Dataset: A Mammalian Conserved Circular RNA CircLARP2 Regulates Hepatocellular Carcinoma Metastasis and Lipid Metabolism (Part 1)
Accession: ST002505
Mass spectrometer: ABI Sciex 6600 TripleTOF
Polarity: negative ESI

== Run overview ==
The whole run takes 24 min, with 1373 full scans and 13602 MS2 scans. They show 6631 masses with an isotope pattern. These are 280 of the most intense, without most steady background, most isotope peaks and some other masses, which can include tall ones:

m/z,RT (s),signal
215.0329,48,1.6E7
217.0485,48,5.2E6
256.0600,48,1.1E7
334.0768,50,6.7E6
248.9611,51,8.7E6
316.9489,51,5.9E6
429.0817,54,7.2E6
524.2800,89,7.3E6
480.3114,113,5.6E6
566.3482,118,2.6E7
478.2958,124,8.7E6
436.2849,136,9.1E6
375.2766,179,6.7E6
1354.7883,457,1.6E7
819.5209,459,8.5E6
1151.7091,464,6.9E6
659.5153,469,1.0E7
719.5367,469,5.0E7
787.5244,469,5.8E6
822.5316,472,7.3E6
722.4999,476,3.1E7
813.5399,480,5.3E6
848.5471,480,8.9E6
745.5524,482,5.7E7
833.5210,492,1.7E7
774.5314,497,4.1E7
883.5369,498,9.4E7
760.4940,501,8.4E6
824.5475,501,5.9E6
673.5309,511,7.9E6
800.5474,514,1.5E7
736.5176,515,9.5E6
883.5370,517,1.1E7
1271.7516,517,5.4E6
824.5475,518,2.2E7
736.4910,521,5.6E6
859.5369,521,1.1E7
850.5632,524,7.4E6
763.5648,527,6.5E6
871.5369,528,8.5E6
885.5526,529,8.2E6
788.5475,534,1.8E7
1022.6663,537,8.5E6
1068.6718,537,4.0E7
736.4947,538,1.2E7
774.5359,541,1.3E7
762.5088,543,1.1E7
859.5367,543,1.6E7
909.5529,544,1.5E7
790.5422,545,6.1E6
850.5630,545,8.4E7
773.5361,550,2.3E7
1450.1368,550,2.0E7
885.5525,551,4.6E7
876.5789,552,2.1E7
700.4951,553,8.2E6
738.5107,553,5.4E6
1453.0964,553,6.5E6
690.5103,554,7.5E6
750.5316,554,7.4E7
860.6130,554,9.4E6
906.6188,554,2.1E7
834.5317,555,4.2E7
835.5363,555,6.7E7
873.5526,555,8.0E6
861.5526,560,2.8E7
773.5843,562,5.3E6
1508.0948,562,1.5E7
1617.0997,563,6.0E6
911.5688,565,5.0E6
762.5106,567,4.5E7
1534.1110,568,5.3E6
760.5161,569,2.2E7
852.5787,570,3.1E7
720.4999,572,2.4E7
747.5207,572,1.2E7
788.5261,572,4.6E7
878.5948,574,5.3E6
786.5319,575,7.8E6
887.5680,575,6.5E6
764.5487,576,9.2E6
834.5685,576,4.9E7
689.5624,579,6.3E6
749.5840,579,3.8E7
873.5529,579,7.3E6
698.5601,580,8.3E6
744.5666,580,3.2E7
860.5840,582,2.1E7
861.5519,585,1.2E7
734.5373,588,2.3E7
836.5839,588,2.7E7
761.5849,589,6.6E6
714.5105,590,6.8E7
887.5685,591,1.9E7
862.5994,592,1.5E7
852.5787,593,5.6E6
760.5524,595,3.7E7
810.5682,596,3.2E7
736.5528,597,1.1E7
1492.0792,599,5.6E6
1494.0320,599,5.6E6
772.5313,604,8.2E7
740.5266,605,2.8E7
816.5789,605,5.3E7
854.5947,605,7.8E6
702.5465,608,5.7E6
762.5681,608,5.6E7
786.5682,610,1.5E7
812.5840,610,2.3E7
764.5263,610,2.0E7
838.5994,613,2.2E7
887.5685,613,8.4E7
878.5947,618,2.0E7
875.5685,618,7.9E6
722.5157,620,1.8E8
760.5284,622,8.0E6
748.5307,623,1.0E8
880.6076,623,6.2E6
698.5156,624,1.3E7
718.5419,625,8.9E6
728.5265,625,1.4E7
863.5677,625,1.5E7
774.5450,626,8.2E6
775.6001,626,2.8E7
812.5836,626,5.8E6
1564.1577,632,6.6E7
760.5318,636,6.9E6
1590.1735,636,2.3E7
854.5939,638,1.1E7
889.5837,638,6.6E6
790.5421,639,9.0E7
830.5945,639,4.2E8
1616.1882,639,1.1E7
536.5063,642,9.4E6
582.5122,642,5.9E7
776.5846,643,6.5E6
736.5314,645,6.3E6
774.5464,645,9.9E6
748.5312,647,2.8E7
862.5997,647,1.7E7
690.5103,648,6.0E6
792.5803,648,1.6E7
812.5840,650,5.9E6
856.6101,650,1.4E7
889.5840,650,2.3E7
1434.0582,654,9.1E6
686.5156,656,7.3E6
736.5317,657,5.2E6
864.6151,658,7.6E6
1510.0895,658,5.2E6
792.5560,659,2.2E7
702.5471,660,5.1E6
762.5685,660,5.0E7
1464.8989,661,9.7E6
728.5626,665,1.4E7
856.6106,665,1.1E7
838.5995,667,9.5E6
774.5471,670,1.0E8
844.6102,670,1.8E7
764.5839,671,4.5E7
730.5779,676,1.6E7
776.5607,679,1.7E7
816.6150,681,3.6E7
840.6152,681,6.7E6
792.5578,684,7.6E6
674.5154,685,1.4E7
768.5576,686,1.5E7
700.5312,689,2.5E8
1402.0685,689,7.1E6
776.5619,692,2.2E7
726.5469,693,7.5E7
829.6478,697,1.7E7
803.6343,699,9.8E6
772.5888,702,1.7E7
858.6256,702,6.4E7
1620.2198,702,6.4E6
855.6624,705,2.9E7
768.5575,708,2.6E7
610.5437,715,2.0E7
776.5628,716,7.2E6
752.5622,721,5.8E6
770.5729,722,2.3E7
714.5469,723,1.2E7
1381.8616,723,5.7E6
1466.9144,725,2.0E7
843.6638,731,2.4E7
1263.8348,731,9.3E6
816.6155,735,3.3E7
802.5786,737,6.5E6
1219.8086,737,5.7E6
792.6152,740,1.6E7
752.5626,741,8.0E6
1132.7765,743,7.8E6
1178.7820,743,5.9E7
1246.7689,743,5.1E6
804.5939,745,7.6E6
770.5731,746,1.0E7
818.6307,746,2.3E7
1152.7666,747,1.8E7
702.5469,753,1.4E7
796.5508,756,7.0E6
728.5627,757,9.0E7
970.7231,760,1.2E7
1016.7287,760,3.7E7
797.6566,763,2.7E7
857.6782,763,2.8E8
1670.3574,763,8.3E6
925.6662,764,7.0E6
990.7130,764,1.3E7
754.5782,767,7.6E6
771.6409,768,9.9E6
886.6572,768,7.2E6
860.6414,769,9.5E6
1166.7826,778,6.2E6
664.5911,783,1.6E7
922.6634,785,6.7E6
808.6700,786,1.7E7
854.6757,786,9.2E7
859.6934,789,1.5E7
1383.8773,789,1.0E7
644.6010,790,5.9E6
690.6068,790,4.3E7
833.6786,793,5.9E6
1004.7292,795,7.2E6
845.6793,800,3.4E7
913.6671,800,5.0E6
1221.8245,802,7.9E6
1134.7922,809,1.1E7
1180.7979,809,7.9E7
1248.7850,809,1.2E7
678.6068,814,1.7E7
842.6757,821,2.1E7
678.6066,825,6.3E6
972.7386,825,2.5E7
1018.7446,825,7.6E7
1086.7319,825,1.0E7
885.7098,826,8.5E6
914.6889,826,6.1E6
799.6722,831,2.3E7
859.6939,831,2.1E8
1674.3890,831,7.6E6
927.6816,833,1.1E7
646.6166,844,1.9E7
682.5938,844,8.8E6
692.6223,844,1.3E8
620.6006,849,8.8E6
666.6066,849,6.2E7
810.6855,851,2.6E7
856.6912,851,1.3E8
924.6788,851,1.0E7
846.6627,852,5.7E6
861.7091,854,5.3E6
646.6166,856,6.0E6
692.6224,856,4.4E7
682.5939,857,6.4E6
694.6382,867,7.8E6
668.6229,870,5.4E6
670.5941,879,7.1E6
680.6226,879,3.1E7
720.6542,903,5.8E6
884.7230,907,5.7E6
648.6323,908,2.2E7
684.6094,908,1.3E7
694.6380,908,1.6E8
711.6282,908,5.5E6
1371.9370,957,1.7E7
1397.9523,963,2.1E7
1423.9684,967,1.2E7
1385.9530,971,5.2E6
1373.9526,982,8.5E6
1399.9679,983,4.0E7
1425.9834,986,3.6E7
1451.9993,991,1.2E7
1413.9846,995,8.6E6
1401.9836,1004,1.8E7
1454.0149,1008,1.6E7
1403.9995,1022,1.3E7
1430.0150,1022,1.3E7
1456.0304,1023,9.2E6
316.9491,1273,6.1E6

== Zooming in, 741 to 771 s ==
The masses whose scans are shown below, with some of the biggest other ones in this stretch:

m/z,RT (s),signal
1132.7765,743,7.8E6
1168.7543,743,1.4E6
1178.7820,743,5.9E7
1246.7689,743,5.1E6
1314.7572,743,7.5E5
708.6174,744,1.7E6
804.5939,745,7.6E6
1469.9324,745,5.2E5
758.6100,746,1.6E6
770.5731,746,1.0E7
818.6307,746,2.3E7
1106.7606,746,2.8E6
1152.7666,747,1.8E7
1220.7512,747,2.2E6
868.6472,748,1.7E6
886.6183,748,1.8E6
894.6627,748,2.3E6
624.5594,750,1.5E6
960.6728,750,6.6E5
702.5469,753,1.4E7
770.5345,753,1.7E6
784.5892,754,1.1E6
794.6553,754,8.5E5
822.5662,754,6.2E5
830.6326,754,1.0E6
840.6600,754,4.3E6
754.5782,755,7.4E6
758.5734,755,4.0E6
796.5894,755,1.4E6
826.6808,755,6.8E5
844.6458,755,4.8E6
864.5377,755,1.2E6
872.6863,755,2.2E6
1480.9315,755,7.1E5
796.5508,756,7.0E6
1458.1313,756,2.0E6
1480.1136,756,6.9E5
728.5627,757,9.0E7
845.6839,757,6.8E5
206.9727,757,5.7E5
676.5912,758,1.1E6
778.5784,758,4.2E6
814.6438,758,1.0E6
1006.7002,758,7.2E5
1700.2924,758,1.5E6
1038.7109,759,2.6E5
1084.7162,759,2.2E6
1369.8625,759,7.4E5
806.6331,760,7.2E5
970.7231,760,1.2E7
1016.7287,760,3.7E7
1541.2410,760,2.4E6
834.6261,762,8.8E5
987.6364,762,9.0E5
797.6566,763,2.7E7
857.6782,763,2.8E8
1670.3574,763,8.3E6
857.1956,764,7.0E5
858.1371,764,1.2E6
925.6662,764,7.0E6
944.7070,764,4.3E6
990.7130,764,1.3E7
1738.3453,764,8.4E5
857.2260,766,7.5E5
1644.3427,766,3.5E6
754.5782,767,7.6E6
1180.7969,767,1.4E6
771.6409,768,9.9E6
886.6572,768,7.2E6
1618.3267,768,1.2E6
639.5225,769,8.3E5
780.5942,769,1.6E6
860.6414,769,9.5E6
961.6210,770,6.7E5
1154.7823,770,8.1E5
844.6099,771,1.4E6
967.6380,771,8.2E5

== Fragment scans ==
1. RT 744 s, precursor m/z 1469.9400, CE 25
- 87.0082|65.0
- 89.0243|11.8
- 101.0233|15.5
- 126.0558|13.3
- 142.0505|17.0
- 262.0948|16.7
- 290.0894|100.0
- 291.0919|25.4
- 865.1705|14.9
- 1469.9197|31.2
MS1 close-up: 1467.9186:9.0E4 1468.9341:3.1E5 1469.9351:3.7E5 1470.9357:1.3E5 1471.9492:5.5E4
Likely formula C73H135N3O26 ([M-H]-, ion C73H134N3O26-). What was isolated is the M+1 isotope of that ion. (p = 0.73)

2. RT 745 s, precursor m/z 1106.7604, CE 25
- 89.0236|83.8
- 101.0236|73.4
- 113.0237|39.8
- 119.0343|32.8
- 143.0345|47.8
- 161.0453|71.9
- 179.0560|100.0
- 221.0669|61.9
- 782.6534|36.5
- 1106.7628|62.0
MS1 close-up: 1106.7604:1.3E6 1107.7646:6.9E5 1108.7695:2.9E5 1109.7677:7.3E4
[M-H]- of C58H109NO18; a weak lead is CCCCCCCCCCCCCC=CC(O)C(COC1OC(COC2OC(CO)C(OC3OC(CO)C(O)C(O)C3O)C(O)C2O)C(O)C(O)C1O)NC(=O)CCCCCCCCCCCCCCCCCCCCC or something close to it. (p = 0.52).
Peaks: 1106.7628 C58H108NO18- precursor; 782.6534 C46H88NO8-; 221.0669 C8H13O7-; 179.0560 C6H11O6-; 161.0453 C6H9O5-; 143.0345 C6H7O4-

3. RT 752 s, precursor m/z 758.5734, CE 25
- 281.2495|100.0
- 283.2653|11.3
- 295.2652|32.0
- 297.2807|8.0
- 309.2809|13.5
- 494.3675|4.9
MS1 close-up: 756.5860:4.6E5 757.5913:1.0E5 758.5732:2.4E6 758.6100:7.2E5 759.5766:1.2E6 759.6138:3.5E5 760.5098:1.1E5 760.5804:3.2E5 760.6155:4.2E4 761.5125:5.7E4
Level 3: PE 37:1 | C42H82NO8P | [M-H]-.
Peaks: 309.2809 C20H37O2-; 297.2807 C19H37O2-; 295.2652 C19H35O2-; 283.2653 C18H35O2-; 281.2495 C18H33O2-

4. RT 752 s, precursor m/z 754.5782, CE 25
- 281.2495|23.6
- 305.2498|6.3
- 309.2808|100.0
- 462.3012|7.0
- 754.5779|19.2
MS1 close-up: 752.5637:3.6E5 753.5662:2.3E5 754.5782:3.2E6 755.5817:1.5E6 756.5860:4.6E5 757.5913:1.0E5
Composition C43H81NO7P-; not identified further. (p = 0.99).
Peaks: 754.5779 C43H81NO7P- precursor; 462.3012 C23H45NO6P-; 309.2808 C20H37O2-; 305.2498 C20H33O2-; 281.2495 C18H33O2-

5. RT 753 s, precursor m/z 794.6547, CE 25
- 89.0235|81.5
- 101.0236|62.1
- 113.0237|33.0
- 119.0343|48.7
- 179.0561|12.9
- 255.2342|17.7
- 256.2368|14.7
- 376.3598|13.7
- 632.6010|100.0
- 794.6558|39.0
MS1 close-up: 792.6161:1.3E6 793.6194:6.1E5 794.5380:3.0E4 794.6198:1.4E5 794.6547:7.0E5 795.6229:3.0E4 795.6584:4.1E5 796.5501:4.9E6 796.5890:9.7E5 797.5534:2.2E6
[M-H]- of HexCer 41:2;O2, C47H89NO8.

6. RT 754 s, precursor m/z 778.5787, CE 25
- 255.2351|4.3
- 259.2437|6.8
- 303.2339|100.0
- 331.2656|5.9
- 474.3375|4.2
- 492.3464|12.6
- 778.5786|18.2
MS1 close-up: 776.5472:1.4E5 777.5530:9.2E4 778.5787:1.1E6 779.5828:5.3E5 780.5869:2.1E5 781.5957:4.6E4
Composition C45H81NO7P-; not identified further. (p = 1.00). Class: Glycerophospholipids.
Peaks: 778.5786 C45H81NO7P- precursor; 492.3464 C25H51NO6P-; 474.3375 C25H49NO5P-; 331.2656 C22H35O2-; 303.2339 C20H31O2-; 259.2437 C19H31-

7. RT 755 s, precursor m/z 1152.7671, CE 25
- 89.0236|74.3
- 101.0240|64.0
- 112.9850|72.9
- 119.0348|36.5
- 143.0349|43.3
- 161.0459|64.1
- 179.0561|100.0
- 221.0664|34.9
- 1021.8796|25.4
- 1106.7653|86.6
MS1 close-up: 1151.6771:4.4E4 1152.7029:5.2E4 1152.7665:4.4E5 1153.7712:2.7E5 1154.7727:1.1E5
Comes out with scan 2, and the two masses fit one molecule, C58H109NO18, as [M-H]- there and [M+HCOO]- here. So this ion is probably C59H110NO20-.
Peaks: 221.0664 C8H13O7-; 179.0561 C6H11O6-; 161.0459 C6H9O5-; 143.0349 C6H7O4-; 119.0348 C4H7O4-; 101.0240 C4H5O3-

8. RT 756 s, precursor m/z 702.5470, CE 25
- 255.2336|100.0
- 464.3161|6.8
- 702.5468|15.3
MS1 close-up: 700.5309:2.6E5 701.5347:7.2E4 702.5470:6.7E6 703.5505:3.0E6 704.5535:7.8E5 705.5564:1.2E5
Likely formula C39H78NO7P ([M-H]-, ion C39H77NO7P-). (p = 0.99). Class: Glycerophospholipids.
Peaks: 702.5468 C39H77NO7P- precursor; 464.3161 C23H47NO6P-; 255.2336 C16H31O2-

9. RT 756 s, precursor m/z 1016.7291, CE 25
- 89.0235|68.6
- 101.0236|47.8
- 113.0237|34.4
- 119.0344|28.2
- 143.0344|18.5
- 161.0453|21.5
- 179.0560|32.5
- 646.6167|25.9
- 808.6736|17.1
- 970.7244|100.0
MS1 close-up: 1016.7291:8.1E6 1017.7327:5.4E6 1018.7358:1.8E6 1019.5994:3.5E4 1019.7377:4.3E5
Composition C55H102NO15-; not identified further. (p = 0.98).
Peaks: 970.7244 C54H100NO13- (loss of CH2O2); 646.6167 C42H80NO3-; 179.0560 C6H11O6-; 161.0453 C6H9O5-; 143.0344 C6H7O4-; 119.0344 C4H7O4-

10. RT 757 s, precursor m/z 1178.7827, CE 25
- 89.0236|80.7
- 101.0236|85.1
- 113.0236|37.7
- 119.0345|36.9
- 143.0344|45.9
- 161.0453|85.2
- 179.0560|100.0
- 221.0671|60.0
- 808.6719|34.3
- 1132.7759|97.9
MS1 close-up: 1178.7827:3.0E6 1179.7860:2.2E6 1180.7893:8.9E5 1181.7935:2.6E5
Composition C61H112NO20-; not identified further. (p = 0.98).
Peaks: 1132.7759 C60H110NO18- (loss of CH2O2); 221.0671 C8H13O7-; 179.0560 C6H11O6-; 161.0453 C6H9O5-; 143.0344 C6H7O4-; 119.0345 C4H7O4-

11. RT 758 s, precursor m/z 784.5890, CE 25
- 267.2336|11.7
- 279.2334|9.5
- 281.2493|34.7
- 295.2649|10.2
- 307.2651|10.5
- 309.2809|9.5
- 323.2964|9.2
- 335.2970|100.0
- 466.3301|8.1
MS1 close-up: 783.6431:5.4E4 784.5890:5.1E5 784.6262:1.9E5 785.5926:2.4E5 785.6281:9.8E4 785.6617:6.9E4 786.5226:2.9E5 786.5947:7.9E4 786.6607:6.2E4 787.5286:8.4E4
Likely formula C44H84NO8P ([M-H]-, ion C44H83NO8P-). (p = 0.98). Class: Glycerophospholipids.
Peaks: 335.2970 C22H39O2-; 323.2964 C21H39O2-; 309.2809 C20H37O2-; 307.2651 C20H35O2-; 295.2649 C19H35O2-; 281.2493 C18H33O2-; 279.2334 C18H31O2-; 267.2336 C17H31O2-

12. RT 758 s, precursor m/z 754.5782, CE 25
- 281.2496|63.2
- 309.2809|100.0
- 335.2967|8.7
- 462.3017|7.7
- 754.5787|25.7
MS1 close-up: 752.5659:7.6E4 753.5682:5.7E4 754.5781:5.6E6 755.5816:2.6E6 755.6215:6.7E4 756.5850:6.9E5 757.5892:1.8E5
Composition C43H81NO7P-; not identified further. (p = 0.99).
Peaks: 754.5787 C43H81NO7P- precursor; 335.2967 C22H39O2-; 309.2809 C20H37O2-; 281.2496 C18H33O2-

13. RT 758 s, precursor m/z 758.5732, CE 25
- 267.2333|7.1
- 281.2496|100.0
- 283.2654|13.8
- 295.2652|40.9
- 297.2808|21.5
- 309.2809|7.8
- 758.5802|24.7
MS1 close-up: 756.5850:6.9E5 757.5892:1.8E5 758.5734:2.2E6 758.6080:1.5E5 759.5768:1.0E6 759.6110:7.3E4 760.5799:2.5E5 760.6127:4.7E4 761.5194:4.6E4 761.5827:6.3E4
phosphatidylethanolamine; PE 37:1; C42H82NO8P; [M-H]-.
Peaks: 758.5802 C42H81NO8P- precursor; 309.2809 C20H37O2-; 297.2808 C19H37O2-; 295.2652 C19H35O2-; 283.2654 C18H35O2-; 281.2496 C18H33O2-; 267.2333 C17H31O2-

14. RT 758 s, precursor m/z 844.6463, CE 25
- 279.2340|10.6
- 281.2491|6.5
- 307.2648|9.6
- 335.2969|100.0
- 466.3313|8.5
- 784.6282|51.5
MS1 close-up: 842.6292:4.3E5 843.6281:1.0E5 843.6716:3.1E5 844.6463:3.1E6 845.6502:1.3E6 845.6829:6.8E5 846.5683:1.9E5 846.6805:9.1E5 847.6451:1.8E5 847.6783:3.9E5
Composition C47H91NO9P-; not identified further. (p = 0.99). Class: Glycerophospholipids.
Peaks: 466.3313 C23H49NO6P-; 335.2969 C22H39O2-; 307.2648 C20H35O2-; 281.2491 C18H33O2-; 279.2340 C18H31O2-

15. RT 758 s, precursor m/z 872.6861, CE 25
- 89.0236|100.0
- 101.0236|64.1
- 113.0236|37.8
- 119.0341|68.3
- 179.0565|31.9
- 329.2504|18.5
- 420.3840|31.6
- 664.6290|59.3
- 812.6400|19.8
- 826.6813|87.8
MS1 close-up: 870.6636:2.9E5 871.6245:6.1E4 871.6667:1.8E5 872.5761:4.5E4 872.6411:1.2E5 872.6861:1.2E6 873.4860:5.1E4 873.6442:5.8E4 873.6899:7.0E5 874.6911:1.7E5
Composition C49H94NO11-; not identified further.

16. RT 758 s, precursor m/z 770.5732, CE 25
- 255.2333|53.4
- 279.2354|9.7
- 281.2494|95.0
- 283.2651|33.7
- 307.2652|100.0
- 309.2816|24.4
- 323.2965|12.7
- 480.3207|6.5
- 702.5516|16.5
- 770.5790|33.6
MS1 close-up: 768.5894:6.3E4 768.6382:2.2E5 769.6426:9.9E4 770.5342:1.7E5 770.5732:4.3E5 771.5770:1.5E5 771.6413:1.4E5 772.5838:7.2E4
Level 3: PE 38:2 | C43H82NO8P | [M-H]-. Only the total of carbons and double bonds is known.
Peaks: 770.5790 C43H81NO8P- precursor; 323.2965 C21H39O2-; 309.2816 C20H37O2-; 307.2652 C20H35O2-; 283.2651 C18H35O2-; 281.2494 C18H33O2-; 255.2333 C16H31O2-

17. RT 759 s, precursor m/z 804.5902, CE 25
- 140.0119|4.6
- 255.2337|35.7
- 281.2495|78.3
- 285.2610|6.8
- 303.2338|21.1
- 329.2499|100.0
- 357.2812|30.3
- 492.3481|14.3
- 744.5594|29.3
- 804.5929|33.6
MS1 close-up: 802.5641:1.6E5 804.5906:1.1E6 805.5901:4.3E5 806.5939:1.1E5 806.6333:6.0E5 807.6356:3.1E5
Likely formula C47H84NO7P ([M-H]-, ion C47H83NO7P-). (p = 0.74).
Peaks: 804.5929 C47H83NO7P- precursor; 492.3481 C25H51NO6P-; 357.2812 C24H37O2-; 329.2499 C22H33O2-; 303.2338 C20H31O2-; 281.2495 C18H33O2-; 255.2337 C16H31O2-; 140.0119 C2H7NO4P-

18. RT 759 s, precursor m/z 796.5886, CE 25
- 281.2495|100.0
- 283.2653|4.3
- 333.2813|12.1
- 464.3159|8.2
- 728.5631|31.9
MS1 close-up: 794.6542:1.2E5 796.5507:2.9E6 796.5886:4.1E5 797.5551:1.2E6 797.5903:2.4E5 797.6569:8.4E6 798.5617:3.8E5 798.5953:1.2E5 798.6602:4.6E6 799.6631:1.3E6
Likely formula C45H84NO8P ([M-H]-, ion C45H83NO8P-). (p = 0.97).
Peaks: 728.5631 C41H79NO7P- (loss of C4H4O); 464.3159 C23H47NO6P-; 333.2813 C22H37O2-; 283.2653 C18H35O2-; 281.2495 C18H33O2-

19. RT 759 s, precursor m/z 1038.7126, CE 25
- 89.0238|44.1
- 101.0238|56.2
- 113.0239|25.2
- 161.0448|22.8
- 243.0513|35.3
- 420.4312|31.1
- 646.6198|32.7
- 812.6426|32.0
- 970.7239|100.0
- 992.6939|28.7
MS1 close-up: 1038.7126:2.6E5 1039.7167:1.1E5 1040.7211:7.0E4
Comes out with scan 9, and the two masses fit one molecule, C54H101NO13, as [M+HCOO]- there and [M-H+HCOONa]- here. So this ion is probably C55H101NNaO15-.
Peaks: 970.7239 C54H100NO13- (loss of CHNaO2); 812.6426 C48H87NNaO7-; 243.0513 C10H11O7-; 113.0239 C5H5O3-; 101.0238 C4H5O3-; 89.0238 C3H5O3-

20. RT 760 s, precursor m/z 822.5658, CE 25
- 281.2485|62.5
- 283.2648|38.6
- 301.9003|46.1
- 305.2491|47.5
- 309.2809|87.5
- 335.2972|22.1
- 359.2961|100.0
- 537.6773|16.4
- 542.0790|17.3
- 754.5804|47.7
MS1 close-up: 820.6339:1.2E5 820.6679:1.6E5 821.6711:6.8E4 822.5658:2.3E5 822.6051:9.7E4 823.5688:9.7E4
Tentatively the lipid PE O-38:3 (C43H82NO7P, [M-H+HCOONa]-). Another ion of the same compound would help confirm this. (p = 0.55).
Peaks: 359.2961 C24H39O2-; 335.2972 C22H39O2-; 309.2809 C20H37O2-; 305.2491 C20H33O2-; 283.2648 C18H35O2-; 281.2485 C18H33O2-

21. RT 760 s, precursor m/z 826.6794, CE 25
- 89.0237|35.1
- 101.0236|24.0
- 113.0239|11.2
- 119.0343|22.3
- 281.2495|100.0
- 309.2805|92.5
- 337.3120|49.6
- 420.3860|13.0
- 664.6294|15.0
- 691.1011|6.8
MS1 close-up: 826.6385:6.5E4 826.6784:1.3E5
Comes out with scan 15, which has this ion among its fragments, so it may be a piece formed before the scan. Going by this scan only: Likely formula C48H93NO9 ([M-H]-, ion C48H92NO9-). A better scan would help confirm this. (p = 0.86).
Peaks: 420.3860 C27H50NO2-; 337.3120 C22H41O2-; 309.2805 C20H37O2-; 281.2495 C18H33O2-; 113.0239 C5H5O3-; 89.0237 C3H5O3-

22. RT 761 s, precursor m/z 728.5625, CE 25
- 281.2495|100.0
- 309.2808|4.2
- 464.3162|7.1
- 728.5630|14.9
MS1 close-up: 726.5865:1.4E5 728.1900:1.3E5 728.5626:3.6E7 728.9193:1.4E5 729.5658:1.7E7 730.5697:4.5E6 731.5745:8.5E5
Composition C41H79NO7P-; not identified further. (p = 1.00).
Peaks: 728.5630 C41H79NO7P- precursor; 464.3162 C23H47NO6P-; 309.2808 C20H37O2-; 281.2495 C18H33O2-

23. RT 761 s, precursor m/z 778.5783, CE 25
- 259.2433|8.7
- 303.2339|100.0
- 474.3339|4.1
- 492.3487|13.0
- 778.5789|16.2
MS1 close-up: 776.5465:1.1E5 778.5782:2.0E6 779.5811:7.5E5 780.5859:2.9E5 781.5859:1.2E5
Composition C45H81NO7P-; not identified further. (p = 1.00).
Peaks: 778.5789 C45H81NO7P- precursor; 492.3487 C25H51NO6P-; 303.2339 C20H31O2-; 259.2433 C19H31-

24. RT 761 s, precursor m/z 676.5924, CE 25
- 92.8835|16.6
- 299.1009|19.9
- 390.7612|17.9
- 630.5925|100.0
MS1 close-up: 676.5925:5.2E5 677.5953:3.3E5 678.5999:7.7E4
Reads as inorganic or metal-containing ion. (p = 0.65)

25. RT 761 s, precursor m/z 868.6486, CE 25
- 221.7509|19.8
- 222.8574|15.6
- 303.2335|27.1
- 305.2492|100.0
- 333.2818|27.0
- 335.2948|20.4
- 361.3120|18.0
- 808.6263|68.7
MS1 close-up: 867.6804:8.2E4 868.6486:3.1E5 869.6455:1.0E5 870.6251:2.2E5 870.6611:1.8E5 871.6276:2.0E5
Likely formula C48H90NO7P ([M+HCOO]-, ion C49H91NO9P-). (p = 0.91).
Peaks: 808.6263 C47H87NO7P- (loss of C2H4O2); 361.3120 C24H41O2-; 305.2492 C20H33O2-; 303.2335 C20H31O2-

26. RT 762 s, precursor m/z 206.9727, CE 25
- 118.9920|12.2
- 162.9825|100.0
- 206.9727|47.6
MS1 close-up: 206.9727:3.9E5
Reads as inorganic or metal-containing ion. (p = 0.80)

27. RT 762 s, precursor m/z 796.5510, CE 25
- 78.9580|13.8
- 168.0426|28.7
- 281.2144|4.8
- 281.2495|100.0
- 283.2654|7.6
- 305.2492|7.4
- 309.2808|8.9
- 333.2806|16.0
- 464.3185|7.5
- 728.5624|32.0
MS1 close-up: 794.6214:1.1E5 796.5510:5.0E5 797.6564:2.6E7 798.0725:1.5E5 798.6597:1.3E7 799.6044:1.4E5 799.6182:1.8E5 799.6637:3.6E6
Elutes with scan 22, and the two masses fit one molecule, C41H80NO7P, as [M-H]- there and [M-H+HCOONa]- here. Likely the lipid PE O-36:2 (C41H80NO7P, [M-H+HCOONa]-). Another ion of the same compound would help confirm this. (p = 0.90).
Peaks: 728.5624 C41H79NO7P- (loss of CHNaO2); 333.2806 C22H37O2-; 309.2808 C20H37O2-; 305.2492 C20H33O2-; 283.2654 C18H35O2-; 281.2495 C18H33O2-

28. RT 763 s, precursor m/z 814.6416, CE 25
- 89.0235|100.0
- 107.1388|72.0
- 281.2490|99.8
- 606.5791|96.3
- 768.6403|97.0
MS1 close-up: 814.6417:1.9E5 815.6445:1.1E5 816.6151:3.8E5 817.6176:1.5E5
Composition C46H88NO10-; not identified further. A better scan would help confirm this.

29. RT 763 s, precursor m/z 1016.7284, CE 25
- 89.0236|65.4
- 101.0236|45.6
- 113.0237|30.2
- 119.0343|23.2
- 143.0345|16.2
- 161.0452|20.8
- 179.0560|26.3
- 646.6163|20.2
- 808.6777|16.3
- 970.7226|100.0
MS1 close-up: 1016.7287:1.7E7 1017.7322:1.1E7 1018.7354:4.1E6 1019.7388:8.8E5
Composition C55H102NO15-; not identified further. (p = 0.98). Class: Sphingolipids.
Peaks: 970.7226 C54H100NO13- (loss of CH2O2); 646.6163 C42H80NO3-; 179.0560 C6H11O6-; 161.0452 C6H9O5-; 143.0345 C6H7O4-; 119.0343 C4H7O4-

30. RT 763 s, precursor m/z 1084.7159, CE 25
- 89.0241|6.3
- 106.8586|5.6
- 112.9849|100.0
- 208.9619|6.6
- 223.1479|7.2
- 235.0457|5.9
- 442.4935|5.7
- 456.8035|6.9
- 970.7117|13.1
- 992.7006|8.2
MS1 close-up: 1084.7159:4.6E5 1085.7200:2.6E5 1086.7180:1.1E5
Elutes with scan 9, and the two masses fit one molecule, C54H101NO13, as [M+HCOO]- there and [M+HCOO+HCOONa]- here. That would make the ion C56H103NNaO17-.
Peaks: 235.0457 C8H11O8-; 112.9849 C2H2NaO4-; 89.0241 C3H5O3-

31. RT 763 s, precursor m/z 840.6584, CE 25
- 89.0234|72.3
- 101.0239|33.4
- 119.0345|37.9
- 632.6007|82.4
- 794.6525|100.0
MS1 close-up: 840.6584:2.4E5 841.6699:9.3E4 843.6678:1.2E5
Comes out with scan 5, and together they fit one molecule, C47H89NO8, as [M-H]- there and [M+HCOO]- here. The ion is then C48H90NO10-.
Peaks: 794.6525 C47H88NO8- (loss of CH2O2); 632.6007 C41H78NO3-; 119.0345 C4H7O4-; 101.0239 C4H5O3-

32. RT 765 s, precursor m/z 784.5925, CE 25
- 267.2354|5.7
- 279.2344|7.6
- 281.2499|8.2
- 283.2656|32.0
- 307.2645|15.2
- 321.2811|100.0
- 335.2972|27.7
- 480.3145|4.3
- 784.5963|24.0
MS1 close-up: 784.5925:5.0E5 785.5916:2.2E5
Best ion formula, uncertain: C44H83NO8P-.
Peaks: 784.5963 C44H83NO8P- precursor; 335.2972 C22H39O2-; 321.2811 C21H37O2-; 307.2645 C20H35O2-; 283.2656 C18H35O2-; 281.2499 C18H33O2-; 279.2344 C18H31O2-

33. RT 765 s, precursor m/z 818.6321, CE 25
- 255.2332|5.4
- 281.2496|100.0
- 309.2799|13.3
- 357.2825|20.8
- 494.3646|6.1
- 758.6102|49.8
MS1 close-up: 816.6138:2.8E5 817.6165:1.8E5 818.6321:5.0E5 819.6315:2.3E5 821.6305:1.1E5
Tentatively the lipid PC O-36:1 (C44H88NO7P, [M+HCOO]-). (p = 0.61).
Peaks: 758.6102 C43H85NO7P- (loss of C2H4O2); 309.2799 C20H37O2-; 281.2496 C18H33O2-; 255.2332 C16H31O2-

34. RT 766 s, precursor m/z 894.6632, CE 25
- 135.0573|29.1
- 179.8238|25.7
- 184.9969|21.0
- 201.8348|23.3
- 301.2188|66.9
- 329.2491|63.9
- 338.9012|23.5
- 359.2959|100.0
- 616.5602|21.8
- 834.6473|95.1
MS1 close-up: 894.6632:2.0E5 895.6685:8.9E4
Composition C51H93NO9P-; not identified further. (p = 0.96). Class: Glycerophospholipids. A better scan would help confirm this.
Peaks: 359.2959 C24H39O2-; 329.2491 C22H33O2-; 301.2188 C20H29O2-

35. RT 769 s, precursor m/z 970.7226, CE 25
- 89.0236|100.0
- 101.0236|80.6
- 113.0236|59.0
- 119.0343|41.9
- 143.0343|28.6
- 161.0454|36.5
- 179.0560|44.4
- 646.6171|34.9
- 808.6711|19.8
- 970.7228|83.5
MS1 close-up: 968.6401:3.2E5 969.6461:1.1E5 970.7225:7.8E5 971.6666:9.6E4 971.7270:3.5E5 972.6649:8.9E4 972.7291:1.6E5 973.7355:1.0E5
This mass peaks at the same time as that of scan 9, and together they fit one molecule, C54H101NO13, as [M+HCOO]- there and [M-H]- here. The ion is then C54H100NO13-.

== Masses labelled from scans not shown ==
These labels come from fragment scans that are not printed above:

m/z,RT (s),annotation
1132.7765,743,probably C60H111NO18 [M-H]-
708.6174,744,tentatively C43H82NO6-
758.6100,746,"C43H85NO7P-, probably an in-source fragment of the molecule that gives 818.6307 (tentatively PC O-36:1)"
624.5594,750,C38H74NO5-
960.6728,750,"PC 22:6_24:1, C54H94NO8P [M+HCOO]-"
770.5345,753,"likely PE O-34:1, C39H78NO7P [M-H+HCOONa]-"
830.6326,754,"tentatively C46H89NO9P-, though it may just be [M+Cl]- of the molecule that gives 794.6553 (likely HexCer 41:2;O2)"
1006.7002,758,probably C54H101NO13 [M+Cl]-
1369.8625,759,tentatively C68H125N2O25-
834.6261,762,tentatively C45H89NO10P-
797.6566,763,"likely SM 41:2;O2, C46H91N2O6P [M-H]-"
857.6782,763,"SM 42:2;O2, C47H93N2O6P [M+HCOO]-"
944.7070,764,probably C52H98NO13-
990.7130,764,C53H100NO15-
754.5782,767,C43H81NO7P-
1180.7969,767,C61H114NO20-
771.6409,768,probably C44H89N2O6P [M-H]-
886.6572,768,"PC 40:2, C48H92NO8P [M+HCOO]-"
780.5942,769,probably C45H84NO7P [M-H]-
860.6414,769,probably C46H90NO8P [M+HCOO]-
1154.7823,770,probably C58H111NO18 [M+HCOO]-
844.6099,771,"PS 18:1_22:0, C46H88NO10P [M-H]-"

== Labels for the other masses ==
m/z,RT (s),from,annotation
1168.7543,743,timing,probably [M+Cl]- of the molecule that gives 1132.7765 (C60H111NO18)
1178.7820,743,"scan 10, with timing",probably [M+HCOO]- of the molecule that gives 1132.7765 (C60H111NO18)
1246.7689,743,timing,probably [M+CF3COO]- of the molecule that gives 1132.7765 (C60H111NO18)
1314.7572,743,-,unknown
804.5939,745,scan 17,probably C47H84NO7P [M-H]-
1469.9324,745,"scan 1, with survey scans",probably an isotope peak of 1468.9319
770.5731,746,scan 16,"PE 38:2, C43H82NO8P [M-H]-"
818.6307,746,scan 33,"tentatively PC O-36:1, C44H88NO7P [M+HCOO]-"
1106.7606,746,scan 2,"tentatively CCCCCCCCCCCCCC=CC(O)C(COC1OC(COC2OC(CO)C(OC3OC(CO)C(O)C(O)C3O)C(O)C2O)C(O)C(O)C1O)NC(=O)CCCCCCCCCCCCCCCCCCCCC or an isomer, C58H109NO18 [M-H]-"
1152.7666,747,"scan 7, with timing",probably [M+HCOO]- of the molecule that gives 1106.7606 (C58H109NO18)
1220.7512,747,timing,probably [M+CF3COO]- of the molecule that gives 1106.7606 (C58H109NO18)
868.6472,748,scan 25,probably C48H90NO7P [M+HCOO]-
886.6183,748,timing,probably [M+HCOO+HCOONa]- of the molecule that gives 818.6307 (tentatively PC O-36:1)
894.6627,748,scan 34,probably C51H93NO9P-
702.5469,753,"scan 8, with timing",probably [M-H]- of the molecule that gives 770.5345 (likely PE O-34:1)
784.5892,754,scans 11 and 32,probably C44H84NO8P [M-H]-
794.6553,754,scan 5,"likely HexCer 41:2;O2, C47H89NO8 [M-H]-"
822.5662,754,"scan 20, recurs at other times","tentatively PE O-38:3, C43H82NO7P [M-H+HCOONa]- (perhaps background, or a peak's tail)"
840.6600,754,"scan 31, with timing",probably [M+HCOO]- of the molecule that gives 794.6553 (likely HexCer 41:2;O2)
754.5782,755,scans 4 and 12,C43H81NO7P-
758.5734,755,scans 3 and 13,"PE 37:1, C42H82NO8P [M-H]-"
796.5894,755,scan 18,probably C45H84NO8P [M-H]-
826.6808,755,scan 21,probably C48H93NO9 [M-H]-
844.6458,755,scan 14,C47H91NO9P-
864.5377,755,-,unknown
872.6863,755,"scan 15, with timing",probably [M+HCOO]- of the molecule that gives 826.6808 (C48H93NO9)
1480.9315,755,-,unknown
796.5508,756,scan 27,"likely PE O-36:2, C41H80NO7P [M-H+HCOONa]-"
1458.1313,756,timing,probably [2M-H]- of the molecule that gives 796.5508 (likely PE O-36:2)
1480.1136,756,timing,probably [2M+Na-2H]- of the molecule that gives 796.5508 (likely PE O-36:2)
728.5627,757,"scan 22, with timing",probably [M-H]- of the molecule that gives 796.5508 (likely PE O-36:2)
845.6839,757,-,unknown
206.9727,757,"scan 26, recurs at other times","probably an inorganic or metal-containing ion (perhaps background, or a peak's tail)"
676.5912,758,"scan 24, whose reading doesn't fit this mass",unknown
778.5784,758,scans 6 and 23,C45H81NO7P-
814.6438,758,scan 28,probably C46H88NO10-
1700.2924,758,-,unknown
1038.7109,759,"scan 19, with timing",probably [M-H+HCOONa]- of the molecule that gives 1006.7002 (C54H101NO13)
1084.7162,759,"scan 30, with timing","probably C56H103NNaO17-, though it may just be [M+CF3COO]- of the molecule that gives 1006.7002 (C54H101NO13)"
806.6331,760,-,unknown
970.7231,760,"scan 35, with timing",probably [M-H]- of the molecule that gives 1016.7287 (C54H101NO13)
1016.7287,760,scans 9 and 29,"C55H102NO15-, which with 970.7231 fits [M+HCOO]- of C54H101NO13"
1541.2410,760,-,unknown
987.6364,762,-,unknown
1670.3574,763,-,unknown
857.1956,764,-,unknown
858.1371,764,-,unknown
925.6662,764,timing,probably [M+HCOO+HCOONa]- of the molecule that gives 857.6782 (SM 42:2;O2)
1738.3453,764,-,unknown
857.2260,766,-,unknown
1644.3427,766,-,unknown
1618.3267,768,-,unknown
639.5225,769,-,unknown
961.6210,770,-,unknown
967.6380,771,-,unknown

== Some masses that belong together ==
- At 743 s, 4 masses probably come from one molecule, C60H111NO18: 1132.7765 [M-H]-, 1178.7820 [M+HCOO]-, 1168.7543 [M+Cl]- and 1246.7689 [M+CF3COO]-.
- At 746 s, 3 masses probably come from one molecule, tentatively PC O-36:1 (C44H88NO7P): 818.6307 [M+HCOO]-, 886.6183 [M+HCOO+HCOONa]- and 758.6100 fragment.
- At 746 s, 3 masses probably come from one molecule, tentatively CCCCCCCCCCCCCC=CC(O)C(COC1OC(COC2OC(CO)C(OC3OC(CO)C(O)C(O)C3O)C(O)C2O)C(O)C(O)C1O)NC(=O)CCCCCCCCCCCCCCCCCCCCC or an isomer (C58H109NO18): 1106.7606 [M-H]-, 1152.7666 [M+HCOO]- and 1220.7512 [M+CF3COO]-.
- At 753 s, 2 masses probably come from one molecule, likely PE O-34:1 (C39H78NO7P): 770.5345 [M-H+HCOONa]- and 702.5469 [M-H]-.
- At 754 s, 2 masses probably come from one molecule, likely HexCer 41:2;O2 (C47H89NO8): 794.6553 [M-H]- and 840.6600 [M+HCOO]-.
- At 755 s, 2 masses probably come from one molecule, C48H93NO9: 826.6808 [M-H]- and 872.6863 [M+HCOO]-.
- At 756 s, 4 masses probably come from one molecule, likely PE O-36:2 (C41H80NO7P): 796.5508 [M-H+HCOONa]-, 728.5627 [M-H]-, 1458.1313 [2M-H]- and 1480.1136 [2M+Na-2H]-.
- At 758 s, 2 masses probably come from one molecule, C54H101NO13: 1006.7002 [M+Cl]- and 1038.7109 [M-H+HCOONa]-.
- At 760 s, 2 masses probably come from one molecule, C54H101NO13: 1016.7287 [M+HCOO]- and 970.7231 [M-H]-.
- At 763 s, 2 masses probably come from one molecule, SM 42:2;O2 (C47H93N2O6P): 857.6782 [M+HCOO]- and 925.6662 [M+HCOO+HCOONa]-.